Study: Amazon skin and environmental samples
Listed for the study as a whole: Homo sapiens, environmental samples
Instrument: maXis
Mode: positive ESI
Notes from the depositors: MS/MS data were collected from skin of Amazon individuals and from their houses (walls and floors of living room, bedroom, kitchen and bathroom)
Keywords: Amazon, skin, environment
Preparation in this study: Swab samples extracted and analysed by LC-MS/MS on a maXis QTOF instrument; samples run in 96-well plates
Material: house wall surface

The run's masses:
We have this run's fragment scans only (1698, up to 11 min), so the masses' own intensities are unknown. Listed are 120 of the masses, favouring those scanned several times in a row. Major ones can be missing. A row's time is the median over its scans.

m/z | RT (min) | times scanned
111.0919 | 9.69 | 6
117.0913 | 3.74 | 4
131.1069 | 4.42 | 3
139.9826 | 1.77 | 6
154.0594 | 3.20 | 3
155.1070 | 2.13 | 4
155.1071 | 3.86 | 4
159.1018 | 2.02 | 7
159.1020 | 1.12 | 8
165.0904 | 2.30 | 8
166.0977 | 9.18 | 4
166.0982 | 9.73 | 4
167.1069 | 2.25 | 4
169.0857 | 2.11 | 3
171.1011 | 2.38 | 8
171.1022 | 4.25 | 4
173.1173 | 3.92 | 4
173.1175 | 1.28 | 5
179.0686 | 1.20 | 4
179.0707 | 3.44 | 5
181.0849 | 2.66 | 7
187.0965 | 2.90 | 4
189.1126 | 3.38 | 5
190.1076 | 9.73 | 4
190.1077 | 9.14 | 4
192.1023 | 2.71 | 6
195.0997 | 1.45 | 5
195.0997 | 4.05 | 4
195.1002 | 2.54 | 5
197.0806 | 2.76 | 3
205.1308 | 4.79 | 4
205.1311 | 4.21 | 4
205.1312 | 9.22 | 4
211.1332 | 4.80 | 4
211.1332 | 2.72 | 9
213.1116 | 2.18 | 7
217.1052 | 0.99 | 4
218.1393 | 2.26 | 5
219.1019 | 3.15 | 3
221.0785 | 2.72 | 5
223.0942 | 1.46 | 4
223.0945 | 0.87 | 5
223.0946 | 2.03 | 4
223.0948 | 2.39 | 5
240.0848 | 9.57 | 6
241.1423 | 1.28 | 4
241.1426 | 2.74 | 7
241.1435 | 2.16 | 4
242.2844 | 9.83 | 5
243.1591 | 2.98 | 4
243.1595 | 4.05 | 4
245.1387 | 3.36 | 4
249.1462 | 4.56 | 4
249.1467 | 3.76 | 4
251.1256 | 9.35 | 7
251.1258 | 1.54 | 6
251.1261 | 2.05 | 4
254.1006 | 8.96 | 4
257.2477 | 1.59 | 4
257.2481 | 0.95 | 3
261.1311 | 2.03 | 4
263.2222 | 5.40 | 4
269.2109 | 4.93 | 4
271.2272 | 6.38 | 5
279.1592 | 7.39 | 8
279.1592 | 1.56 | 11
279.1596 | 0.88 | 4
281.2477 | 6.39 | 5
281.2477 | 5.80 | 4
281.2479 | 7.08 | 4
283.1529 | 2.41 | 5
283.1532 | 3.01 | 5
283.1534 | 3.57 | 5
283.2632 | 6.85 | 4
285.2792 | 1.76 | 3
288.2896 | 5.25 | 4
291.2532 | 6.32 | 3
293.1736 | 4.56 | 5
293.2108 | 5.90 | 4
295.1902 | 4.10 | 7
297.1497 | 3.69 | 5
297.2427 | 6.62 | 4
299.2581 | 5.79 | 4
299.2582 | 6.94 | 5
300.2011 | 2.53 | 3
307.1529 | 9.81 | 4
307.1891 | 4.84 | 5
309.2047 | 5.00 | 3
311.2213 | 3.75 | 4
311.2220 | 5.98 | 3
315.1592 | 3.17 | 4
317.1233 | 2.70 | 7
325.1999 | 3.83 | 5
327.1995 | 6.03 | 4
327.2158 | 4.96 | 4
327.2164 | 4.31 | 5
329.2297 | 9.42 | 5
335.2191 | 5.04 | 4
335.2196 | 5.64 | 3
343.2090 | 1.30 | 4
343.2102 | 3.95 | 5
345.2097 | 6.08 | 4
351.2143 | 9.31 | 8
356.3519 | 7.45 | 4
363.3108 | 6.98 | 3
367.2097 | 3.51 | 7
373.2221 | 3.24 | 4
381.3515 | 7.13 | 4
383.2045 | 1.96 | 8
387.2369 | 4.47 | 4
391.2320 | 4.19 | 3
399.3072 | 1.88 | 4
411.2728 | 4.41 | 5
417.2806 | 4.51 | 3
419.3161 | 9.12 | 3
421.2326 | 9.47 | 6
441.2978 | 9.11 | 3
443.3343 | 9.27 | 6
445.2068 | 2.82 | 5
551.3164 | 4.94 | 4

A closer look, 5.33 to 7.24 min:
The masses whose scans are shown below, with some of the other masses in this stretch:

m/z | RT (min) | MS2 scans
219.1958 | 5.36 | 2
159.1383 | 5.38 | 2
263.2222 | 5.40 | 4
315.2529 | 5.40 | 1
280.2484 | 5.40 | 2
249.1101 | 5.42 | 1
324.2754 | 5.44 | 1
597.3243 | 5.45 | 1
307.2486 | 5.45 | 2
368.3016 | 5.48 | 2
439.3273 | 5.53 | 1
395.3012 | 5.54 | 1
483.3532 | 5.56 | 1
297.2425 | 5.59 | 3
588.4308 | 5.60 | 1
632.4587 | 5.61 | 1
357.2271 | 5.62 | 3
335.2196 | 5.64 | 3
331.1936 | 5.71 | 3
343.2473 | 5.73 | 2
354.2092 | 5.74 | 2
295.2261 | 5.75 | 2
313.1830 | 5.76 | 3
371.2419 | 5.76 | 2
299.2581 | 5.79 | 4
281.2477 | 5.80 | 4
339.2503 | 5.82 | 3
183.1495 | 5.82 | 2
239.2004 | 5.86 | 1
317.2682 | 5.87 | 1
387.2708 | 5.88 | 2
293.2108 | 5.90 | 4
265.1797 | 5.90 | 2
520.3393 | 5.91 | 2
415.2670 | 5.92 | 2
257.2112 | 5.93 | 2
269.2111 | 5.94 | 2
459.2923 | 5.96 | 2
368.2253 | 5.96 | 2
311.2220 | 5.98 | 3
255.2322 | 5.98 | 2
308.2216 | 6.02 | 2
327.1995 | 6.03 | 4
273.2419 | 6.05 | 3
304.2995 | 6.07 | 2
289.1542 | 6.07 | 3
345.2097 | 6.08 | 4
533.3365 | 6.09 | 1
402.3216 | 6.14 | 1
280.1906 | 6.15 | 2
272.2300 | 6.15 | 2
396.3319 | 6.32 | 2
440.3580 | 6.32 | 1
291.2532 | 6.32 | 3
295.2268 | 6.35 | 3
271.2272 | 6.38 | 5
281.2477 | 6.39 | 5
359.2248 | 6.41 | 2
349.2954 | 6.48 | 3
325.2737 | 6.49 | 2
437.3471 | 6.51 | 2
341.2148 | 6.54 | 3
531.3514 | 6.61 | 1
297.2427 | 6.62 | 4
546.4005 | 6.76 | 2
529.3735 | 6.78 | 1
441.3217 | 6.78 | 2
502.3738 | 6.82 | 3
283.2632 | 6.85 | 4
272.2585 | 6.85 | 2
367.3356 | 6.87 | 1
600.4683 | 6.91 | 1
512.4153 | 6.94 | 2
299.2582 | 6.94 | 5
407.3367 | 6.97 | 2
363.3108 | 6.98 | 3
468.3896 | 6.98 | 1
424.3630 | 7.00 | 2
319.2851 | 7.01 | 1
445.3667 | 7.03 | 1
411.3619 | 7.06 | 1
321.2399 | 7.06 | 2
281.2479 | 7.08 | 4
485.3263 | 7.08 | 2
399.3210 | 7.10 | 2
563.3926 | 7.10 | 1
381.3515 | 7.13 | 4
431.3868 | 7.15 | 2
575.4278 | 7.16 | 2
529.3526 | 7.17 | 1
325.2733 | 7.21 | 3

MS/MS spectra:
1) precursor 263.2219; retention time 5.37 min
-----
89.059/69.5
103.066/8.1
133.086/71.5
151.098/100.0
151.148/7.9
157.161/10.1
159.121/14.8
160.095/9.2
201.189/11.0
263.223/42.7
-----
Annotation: C14H31O4+; most likely C14H30O4 as [M+H]+. No structure assigned. This scan alone may not settle the call. Estimated probability 0.87.
Structure candidates for C14H30O4 [M+H]+, most likely first: 0.36 2-[2-(2-octoxyethoxy)ethoxy]ethanol, CCCCCCCCOCCOCCOCCO; 0.03 2-[2-[2-(2-ethylhexoxy)ethoxy]ethoxy]ethanol, CCCCC(CC)COCCOCCOCCO; 0.61 something else
Peak assignments: 151.148 C11H19+; 263.223 C14H31O4+ (precursor)

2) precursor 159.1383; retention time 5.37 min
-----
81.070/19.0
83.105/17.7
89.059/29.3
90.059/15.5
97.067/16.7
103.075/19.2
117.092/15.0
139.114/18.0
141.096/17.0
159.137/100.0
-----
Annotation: C9H19O2+; most likely C9H18O2 as [M+H]+. No structure assigned.

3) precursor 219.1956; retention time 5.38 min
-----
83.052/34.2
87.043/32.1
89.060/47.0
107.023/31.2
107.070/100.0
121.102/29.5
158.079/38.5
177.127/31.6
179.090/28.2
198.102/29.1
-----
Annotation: Tentative composition C12H27O3+. Some main peaks are unassigned, so the spectrum may be mixed.

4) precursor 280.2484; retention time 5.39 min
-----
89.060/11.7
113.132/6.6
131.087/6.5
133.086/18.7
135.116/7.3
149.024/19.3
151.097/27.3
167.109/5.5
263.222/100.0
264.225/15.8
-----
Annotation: Comes out with scan 1, and together they fit one molecule, C14H30O4, as [M+H]+ there and [M+NH4]+ here. So this ion is probably C14H34NO4+.
Peak assignments: 113.132 C8H17+; 151.097 C6H15O4+; 263.222 C14H31O4+ (loss of NH3)

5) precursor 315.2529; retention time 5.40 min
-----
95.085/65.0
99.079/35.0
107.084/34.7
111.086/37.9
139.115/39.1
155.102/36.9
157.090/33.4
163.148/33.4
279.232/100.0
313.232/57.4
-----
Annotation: The ion is C18H35O4+. Some main peaks are unassigned, so the spectrum may be mixed.

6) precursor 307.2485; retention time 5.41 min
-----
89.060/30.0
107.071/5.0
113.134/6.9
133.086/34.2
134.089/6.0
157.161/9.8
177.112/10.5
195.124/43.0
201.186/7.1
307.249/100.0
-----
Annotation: Tentatively CCCCCCCCOCCOCCOCCOCCO (C16H34O5, [M+H]+). Estimated probability 0.56.
Structure candidates for C16H34O5 [M+H]+, most likely first: 0.56 CCCCCCCCOCCOCCOCCOCCO; 0.44 something else
Peak assignments: 89.060 C4H9O2+; 107.071 C4H11O3+; 133.086 C6H13O3+; 177.112 C8H17O4+; 195.124 C8H19O5+; 201.186 C12H25O2+; 307.249 C16H35O5+ (precursor)

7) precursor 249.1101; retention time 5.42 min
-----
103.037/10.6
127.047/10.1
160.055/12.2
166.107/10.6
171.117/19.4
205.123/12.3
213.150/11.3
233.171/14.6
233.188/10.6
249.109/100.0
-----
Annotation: Tentative composition C12H18NaO4+.

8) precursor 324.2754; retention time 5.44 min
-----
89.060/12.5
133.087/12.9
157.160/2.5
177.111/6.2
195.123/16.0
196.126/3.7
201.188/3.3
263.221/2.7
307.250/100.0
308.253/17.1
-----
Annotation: Appears at about the same time as scan 6, and the two masses fit one molecule, C16H34O5, as [M+H]+ there and [M+NH4]+ here. That would make the ion C16H38NO5+.
Structure candidates for C16H34O5 [M+NH4]+, most likely first: 0.33 CCCCCCCCOCCOCCOCCOCCO; 0.67 something else
Peak assignments: 89.060 C4H9O2+; 195.123 C8H19O5+; 307.250 C16H35O5+ (loss of NH3)

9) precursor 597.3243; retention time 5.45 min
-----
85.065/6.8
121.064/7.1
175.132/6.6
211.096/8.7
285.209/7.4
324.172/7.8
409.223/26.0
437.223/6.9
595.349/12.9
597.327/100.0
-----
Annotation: C29H50NaO11+; most likely C29H50O11 as [M+Na]+. No structure assigned. This ion alone may not settle the call. Estimated probability 0.86.
Peak assignments: 85.065 C5H9O+; 121.064 C8H9O+; 175.132 C9H19O3+; 211.096 C11H15O4+; 324.172 C21H24O3+•; 409.223 C22H33O7+; 597.327 C29H50NaO11+ (precursor)

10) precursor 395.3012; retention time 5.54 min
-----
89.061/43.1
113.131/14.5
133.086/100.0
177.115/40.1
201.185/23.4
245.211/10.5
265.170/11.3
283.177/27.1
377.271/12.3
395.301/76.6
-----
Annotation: Tentative composition C20H43O7+. Estimated probability 0.57. Class: Organooxygen compounds.
Structure candidates for C20H42O7 [M+H]+, most likely first: 0.29 CCCCCCCCOCCOCCOCCOCCOCCOCCO; 0.05 CCCCCCC(C)OCCOCCOCCOCCOCCOCCO; 0.04 CCCCC(CC)COCCOCCOCCOCCOCCOCCO; 0.04 CCCC(CCC)COCCOCCOCCOCCOCCOCCO; 0.03 CCCCC(CCC)OCCOCCOCCOCCOCCOCCO; 0.55 something else
Peak assignments: 89.061 C4H9O2+; 133.086 C6H13O3+; 201.185 C12H25O2+; 245.211 C14H29O3+; 283.177 C12H27O7+; 395.301 C20H43O7+ (precursor)

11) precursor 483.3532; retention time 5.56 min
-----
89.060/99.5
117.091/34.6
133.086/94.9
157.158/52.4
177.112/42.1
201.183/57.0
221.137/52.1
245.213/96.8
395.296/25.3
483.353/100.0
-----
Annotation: C24H51O9+; most likely C24H50O9 as [M+H]+. No structure assigned. Estimated probability 0.75. Class: Organooxygen compounds.
Structure candidates for C24H50O9 [M+H]+, most likely first: 0.32 CCCCCCCCOCCOCCOCCOCCOCCOCCOCCOCCO; 0.05 CCCCCCCCC(O)COCCOCCOCCOCCOCCOCCOCCO; 0.03 CCCCCCC(O)(CC)COCCOCCOCCOCCOCCOCCOCCO; 0.60 something else
Peak assignments: 89.060 C4H9O2+; 117.091 C6H13O2+; 133.086 C6H13O3+; 157.158 C10H21O+; 177.112 C8H17O4+; 221.137 C10H21O5+; 245.213 C14H29O3+; 483.353 C24H51O9+ (precursor)

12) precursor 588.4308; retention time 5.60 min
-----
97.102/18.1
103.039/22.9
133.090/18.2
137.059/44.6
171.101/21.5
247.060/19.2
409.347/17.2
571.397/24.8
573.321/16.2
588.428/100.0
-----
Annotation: By mass alone: 103.039 C4H7O3+.

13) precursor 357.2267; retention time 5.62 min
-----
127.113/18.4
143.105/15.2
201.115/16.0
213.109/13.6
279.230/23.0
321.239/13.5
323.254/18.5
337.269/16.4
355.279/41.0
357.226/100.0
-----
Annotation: No confident match or formula.

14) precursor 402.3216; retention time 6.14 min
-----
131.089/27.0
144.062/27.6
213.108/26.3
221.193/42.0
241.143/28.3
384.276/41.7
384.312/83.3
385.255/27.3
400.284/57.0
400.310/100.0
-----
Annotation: Tentative composition C22H44NO5+. Some main peaks are unassigned, so the spectrum may be mixed.

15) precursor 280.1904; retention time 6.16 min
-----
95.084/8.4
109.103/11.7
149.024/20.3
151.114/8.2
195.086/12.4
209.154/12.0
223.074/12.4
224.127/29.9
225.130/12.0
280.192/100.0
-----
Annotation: Tentative composition C16H26NO3+.

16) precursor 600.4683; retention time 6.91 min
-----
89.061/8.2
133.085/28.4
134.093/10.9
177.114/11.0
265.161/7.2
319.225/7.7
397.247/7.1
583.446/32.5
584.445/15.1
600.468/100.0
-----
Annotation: The ion is C30H66NO10+. This scan alone may not settle the call.

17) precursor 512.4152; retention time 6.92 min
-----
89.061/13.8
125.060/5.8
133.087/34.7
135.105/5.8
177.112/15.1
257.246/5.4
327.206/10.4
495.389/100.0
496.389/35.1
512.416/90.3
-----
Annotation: [M+NH4]+ of C26H54O8; a weak lead is Dodecylheptaglycol, CCCCCCCCCCCCOCCOCCOCCOCCOCCOCCOCCO or something close to it. Estimated probability 0.65. Class: Organooxygen compounds.
Peak assignments: 89.061 C4H9O2+; 125.060 C7H9O2+; 133.087 C6H13O3+; 177.112 C8H17O4+; 257.246 C16H33O2+; 495.389 C26H55O8+ (loss of NH3); 512.416 C26H58NO8+ (precursor)

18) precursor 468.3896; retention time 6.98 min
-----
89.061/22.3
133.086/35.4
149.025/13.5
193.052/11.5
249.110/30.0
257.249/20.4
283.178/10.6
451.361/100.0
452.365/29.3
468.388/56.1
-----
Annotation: [M+NH4]+ of C24H50O7; a weak lead is Hexaethylene glycol monododecyl ether, CCCCCCCCCCCCOCCOCCOCCOCCOCCOCCO or something close to it. This scan alone may not settle the call. Estimated probability 0.65.
Peak assignments: 451.361 C24H51O7+ (loss of NH3); 468.388 C24H54NO7+ (precursor)

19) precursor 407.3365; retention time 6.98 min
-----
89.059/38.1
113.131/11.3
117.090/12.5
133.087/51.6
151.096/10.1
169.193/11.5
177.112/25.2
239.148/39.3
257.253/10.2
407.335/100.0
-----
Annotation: [M+H]+ of C22H46O6; a weak lead is Laureth-5, CCCCCCCCCCCCOCCOCCOCCOCCOCCO or something close to it.

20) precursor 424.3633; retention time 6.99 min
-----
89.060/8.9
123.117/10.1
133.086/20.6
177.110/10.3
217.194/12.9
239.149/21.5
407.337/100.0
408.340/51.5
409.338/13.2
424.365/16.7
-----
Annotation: Appears at about the same time as scan 19, and together they fit one molecule, C22H46O6, as [M+H]+ there and [M+NH4]+ here. [M+NH4]+ of C22H46O6; probably Laureth-5, CCCCCCCCCCCCOCCOCCOCCOCCOCCO or a near isomer. Estimated probability 0.83.
Peak assignments: 123.117 C9H15+; 217.194 C16H25+; 239.149 C10H23O6+; 407.337 C22H47O6+ (loss of NH3); 424.365 C22H50NO6+ (precursor)

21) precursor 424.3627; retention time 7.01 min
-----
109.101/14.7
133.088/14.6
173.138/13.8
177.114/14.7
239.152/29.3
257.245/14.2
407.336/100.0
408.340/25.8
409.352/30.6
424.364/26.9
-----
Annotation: Elutes with scan 19, and together they fit one molecule, C22H46O6, as [M+H]+ there and [M+NH4]+ here. [M+NH4]+ of C22H46O6; a weak lead is Laureth-5, CCCCCCCCCCCCOCCOCCOCCOCCOCCO or something close to it.

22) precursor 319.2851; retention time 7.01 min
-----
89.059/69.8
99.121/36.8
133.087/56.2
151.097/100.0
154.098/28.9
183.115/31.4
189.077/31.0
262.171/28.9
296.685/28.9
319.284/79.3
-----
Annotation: Tentative composition C18H39O4+. Some main peaks are unassigned, so the spectrum may be mixed.

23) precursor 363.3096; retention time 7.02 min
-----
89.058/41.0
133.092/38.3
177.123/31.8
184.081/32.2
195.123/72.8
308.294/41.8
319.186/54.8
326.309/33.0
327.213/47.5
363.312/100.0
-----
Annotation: The ion is C20H43O5+. This scan alone may not settle the call. Some main peaks are unassigned, so the spectrum may be mixed.

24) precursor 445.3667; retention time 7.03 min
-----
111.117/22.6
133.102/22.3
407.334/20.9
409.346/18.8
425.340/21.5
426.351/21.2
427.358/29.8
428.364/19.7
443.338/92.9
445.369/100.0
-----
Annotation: Tentative composition C29H49O3+.

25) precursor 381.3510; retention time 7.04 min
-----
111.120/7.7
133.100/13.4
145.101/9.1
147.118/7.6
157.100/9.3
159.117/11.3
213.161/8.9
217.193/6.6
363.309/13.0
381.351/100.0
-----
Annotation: Tentative composition C28H45+.

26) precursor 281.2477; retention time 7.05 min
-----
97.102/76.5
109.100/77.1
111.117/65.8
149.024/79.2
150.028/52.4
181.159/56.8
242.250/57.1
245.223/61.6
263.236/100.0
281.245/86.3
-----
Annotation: Neutral losses: H2O to 263.236. By mass alone: 111.117 C8H15+, 97.102 C7H13+.

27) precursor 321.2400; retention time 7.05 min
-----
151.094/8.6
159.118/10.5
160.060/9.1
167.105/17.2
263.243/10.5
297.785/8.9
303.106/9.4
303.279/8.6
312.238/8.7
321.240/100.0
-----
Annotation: The ion is C18H34NaO3+. This ion alone may not settle the call.

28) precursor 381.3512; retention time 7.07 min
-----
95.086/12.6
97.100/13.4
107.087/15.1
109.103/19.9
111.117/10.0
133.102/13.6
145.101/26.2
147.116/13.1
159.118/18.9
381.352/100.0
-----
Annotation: Tentative composition C28H45+.

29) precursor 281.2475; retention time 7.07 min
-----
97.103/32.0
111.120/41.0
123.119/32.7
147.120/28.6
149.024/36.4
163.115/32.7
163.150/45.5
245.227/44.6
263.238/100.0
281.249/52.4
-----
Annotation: The ion is C18H33O2+. Some main peaks are unassigned, so the spectrum may be mixed.

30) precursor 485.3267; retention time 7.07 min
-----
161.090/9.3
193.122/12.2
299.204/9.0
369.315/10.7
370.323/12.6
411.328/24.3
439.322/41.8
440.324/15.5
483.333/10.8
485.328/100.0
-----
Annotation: C30H45O5+; most likely C30H44O5 as [M+H]+. No structure assigned. Estimated probability 0.71.
Structure candidates for C30H44O5 [M+H]+, most likely first: 0.07 C=C(C)C1CCC2(C(=O)O)CCC3(C)C(CCC4C5(C)CC(=O)OC(=O)C(C)(C)C5CCC43C)C12; 0.05 Cangoronine, CC1=C(O)C(=O)CC2C1(C=O)CCC1C2(C)CCC2(C)C3CC(C)(C(=O)O)CCC3(C)CCC12C; 0.04 C=C(C)C1CCC2(C)C(C(=O)C=C3C4CC(C)(C(=O)O)CCC4(C)CCC32C)C1(C)CCC(=O)O; 0.04 CC1(C(=O)O)CCC2(C)CCC3(C)C(=CC(=O)C4C5(C)CCCC(C)(C(=O)O)C5CCC43C)C2C1; 0.80 something else
Peak assignments: 193.122 C12H17O2+; 369.315 C26H41O+; 370.323 C26H42O+•; 411.328 C28H43O2+ (loss of C2H2O3); 439.322 C29H43O3+ (loss of CH2O2); 485.328 C30H45O5+ (precursor)

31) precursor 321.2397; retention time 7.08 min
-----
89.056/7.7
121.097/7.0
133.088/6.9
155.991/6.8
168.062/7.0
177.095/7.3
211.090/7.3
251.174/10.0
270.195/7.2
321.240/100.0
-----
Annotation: The ion is C18H34NaO3+. This ion alone may not settle the call.

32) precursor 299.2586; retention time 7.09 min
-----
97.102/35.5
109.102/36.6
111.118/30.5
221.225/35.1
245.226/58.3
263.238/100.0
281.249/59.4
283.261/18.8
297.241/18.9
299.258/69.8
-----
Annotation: C18H35O3+; most likely C18H34O3 as [M+H]+. No structure assigned. Estimated probability 0.84.
Structure candidates for C18H34O3 [M+H]+, most likely first: 0.16 FA 18:1+1O, CCCCCCCCC1OC1CCCCCCCC(=O)O; 0.04 10-Oxooctadecanoic acid, CCCCCCCCC(=O)CCCCCCCCC(=O)O; 0.80 something else
Peak assignments: 97.102 C7H13+; 109.102 C8H13+; 221.225 C16H29+ (loss of C2H6O3); 245.226 C18H29+ (loss of 3 H2O); 263.238 C18H31O+ (loss of 2 H2O); 281.249 C18H33O2+ (loss of H2O); 299.258 C18H35O3+ (precursor)

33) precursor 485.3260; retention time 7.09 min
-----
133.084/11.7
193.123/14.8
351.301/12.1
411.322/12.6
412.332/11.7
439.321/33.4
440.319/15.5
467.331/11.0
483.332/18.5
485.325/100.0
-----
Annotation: The ion is C30H45O5+.

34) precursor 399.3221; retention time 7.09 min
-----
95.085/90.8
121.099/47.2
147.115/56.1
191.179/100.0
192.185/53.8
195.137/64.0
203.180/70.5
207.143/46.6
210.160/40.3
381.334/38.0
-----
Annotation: By mass alone: 95.085 C7H11+. Candidate ion formulas, none certain: C22H43N2O4+ 0.29.

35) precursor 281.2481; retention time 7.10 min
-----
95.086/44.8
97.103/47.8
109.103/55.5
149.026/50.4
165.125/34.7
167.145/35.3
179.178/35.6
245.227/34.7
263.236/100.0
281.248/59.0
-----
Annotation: A weak lead: FA 18:2, C18H32O2, [M+H]+. Some main peaks are unassigned, so the spectrum may be mixed.

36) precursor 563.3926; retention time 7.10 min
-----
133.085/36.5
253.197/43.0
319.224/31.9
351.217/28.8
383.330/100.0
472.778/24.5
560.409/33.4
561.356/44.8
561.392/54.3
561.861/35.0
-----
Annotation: Tentative composition C33H55O7+. This scan alone may not settle the call.

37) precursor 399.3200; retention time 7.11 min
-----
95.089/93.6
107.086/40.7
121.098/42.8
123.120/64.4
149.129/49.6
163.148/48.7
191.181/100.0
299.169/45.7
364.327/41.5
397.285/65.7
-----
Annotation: By mass alone: 163.148 C12H19+, 107.086 C8H11+.

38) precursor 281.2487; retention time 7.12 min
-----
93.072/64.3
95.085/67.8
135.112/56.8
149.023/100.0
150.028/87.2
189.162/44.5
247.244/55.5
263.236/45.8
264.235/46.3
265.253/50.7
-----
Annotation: The ion is C18H33O2+. This scan alone may not settle the call. Some main peaks are unassigned, so the spectrum may be mixed.

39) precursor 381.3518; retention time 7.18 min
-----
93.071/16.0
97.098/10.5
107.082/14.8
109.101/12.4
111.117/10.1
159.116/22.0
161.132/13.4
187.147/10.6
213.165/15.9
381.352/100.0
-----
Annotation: Tentative composition C28H45+.

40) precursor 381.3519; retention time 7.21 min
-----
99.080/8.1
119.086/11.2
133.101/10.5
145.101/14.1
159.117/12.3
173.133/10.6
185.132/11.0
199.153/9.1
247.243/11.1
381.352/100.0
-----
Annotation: Tentative composition C28H45+.

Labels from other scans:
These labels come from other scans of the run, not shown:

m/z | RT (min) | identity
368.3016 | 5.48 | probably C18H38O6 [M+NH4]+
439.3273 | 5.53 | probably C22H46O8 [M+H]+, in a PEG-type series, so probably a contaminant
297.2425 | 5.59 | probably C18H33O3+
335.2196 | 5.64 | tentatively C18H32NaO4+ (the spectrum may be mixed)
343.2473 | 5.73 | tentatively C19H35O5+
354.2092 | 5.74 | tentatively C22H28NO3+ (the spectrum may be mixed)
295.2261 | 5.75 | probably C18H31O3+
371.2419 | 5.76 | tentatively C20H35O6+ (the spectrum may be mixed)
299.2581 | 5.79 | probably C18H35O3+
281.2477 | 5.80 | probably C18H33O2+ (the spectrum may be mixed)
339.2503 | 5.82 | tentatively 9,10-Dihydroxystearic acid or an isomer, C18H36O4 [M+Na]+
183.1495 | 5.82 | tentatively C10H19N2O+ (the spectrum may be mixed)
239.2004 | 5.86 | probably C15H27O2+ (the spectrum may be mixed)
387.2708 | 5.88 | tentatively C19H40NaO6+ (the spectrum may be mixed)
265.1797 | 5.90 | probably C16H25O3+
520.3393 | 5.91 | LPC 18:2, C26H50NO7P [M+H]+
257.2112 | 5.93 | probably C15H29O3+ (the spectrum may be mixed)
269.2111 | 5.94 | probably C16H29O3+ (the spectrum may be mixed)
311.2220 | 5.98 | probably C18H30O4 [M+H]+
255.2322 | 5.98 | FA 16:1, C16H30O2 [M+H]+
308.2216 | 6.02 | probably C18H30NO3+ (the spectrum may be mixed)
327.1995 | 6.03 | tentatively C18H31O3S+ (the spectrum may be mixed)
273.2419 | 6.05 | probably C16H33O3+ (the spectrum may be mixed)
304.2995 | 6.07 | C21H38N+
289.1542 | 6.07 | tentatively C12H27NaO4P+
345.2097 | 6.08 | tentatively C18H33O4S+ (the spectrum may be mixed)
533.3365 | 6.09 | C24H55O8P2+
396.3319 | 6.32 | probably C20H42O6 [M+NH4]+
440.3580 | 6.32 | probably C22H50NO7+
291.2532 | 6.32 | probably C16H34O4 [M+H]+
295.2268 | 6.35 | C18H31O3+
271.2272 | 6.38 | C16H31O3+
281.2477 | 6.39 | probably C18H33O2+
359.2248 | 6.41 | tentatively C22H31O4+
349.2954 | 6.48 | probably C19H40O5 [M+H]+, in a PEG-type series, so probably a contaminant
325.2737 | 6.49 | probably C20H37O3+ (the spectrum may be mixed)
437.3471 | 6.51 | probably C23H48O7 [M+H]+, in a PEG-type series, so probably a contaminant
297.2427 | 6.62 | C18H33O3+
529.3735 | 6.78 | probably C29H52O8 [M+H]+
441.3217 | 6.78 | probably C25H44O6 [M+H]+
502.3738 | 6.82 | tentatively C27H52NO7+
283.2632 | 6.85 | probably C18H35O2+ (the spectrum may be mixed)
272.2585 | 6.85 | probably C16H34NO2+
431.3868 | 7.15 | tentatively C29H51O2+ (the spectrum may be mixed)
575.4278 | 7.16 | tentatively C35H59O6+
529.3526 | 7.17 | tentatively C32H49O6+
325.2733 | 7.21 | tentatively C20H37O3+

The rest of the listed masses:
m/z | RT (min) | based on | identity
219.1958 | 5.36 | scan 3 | tentatively C12H27O3+ (the spectrum may be mixed), in a PEG-type series, so probably a contaminant
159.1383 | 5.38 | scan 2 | probably C9H18O2 [M+H]+
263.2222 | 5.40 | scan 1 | probably C14H30O4 [M+H]+, in a PEG-type series, so probably a contaminant
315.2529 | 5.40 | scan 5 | probably C18H35O4+ (the spectrum may be mixed)
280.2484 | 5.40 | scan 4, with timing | probably [M+NH4]+ of the molecule that gives 263.2222 (C14H30O4), in a PEG-type series, so probably a contaminant
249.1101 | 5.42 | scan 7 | tentatively C12H18NaO4+
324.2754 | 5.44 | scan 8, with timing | probably [M+NH4]+ of the molecule that gives 307.2486 (tentatively CCCCCCCCOCCOCCOCCOCCO), usually a lab contaminant
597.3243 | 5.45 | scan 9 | probably C29H50O11 [M+Na]+
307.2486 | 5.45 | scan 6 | tentatively CCCCCCCCOCCOCCOCCOCCO, C16H34O5 [M+H]+, usually a lab contaminant
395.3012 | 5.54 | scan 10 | tentatively C20H43O7+, in a PEG-type series, so probably a contaminant
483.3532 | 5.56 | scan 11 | probably C24H50O9 [M+H]+, in a PEG-type series, so probably a contaminant
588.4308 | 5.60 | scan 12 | unlabelled
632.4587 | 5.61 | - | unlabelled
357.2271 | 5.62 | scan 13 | unlabelled
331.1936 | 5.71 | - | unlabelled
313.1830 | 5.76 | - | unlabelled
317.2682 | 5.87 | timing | probably [M+H]+ of the molecule that gives 339.2503 (tentatively 9,10-Dihydroxystearic acid or an isomer)
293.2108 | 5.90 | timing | probably [M+H-H2O]+ of the molecule that gives 311.2220 (C18H30O4)
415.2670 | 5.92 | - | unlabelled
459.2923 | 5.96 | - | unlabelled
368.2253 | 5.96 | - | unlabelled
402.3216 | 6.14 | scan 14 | tentatively C22H44NO5+ (the spectrum may be mixed)
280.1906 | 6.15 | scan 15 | tentatively C16H26NO3+
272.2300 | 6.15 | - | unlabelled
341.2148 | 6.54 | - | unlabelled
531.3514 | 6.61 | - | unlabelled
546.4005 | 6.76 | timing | probably [M+NH4]+ of the molecule that gives 529.3735 (C29H52O8)
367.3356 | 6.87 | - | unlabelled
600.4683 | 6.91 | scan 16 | probably C30H66NO10+
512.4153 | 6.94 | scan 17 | tentatively Dodecylheptaglycol or an isomer, C26H54O8 [M+NH4]+, usually a lab contaminant
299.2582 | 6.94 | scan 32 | probably C18H34O3 [M+H]+
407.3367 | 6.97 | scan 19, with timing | probably [M+H]+ of the molecule that gives 424.3630 (likely Laureth-5 or an isomer), usually a lab contaminant
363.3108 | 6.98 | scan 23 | probably C20H43O5+ (the spectrum may be mixed)
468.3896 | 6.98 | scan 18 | tentatively Hexaethylene glycol monododecyl ether or an isomer, C24H50O7 [M+NH4]+, usually a lab contaminant
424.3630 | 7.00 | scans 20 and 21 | likely Laureth-5 or an isomer, C22H46O6 [M+NH4]+, usually a lab contaminant
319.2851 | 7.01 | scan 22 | tentatively C18H39O4+ (the spectrum may be mixed)
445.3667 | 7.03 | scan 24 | tentatively C29H49O3+
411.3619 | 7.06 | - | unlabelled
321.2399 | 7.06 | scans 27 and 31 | probably C18H34NaO3+
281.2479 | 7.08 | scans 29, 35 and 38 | tentatively FA 18:2, C18H32O2 [M+H]+ (the spectrum may be mixed)
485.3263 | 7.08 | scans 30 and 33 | probably C30H44O5 [M+H]+
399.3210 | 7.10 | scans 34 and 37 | unlabelled
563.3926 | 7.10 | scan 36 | tentatively C33H55O7+
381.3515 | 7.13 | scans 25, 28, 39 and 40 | tentatively C28H45+

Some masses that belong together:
- At 5.40 min, 2 masses probably come from one molecule, C14H30O4, in a PEG-type series, so probably a contaminant: 263.2222 [M+H]+ and 280.2484 [M+NH4]+.
- At 5.45 min, 2 masses probably come from one molecule, tentatively CCCCCCCCOCCOCCOCCOCCO (C16H34O5), usually a lab contaminant: 307.2486 [M+H]+ and 324.2754 [M+NH4]+.
- At 5.82 min, 2 masses probably come from one molecule, tentatively 9,10-Dihydroxystearic acid or an isomer (C18H36O4): 339.2503 [M+Na]+ and 317.2682 [M+H]+.
- At 5.98 min, 2 masses probably come from one molecule, C18H30O4: 311.2220 [M+H]+ and 293.2108 [M+H-H2O]+.
- At 6.78 min, 2 masses probably come from one molecule, C29H52O8: 529.3735 [M+H]+ and 546.4005 [M+NH4]+.
- At 7.00 min, 2 masses probably come from one molecule, likely Laureth-5 or an isomer (C22H46O6), usually a lab contaminant: 424.3630 [M+NH4]+ and 407.3367 [M+H]+.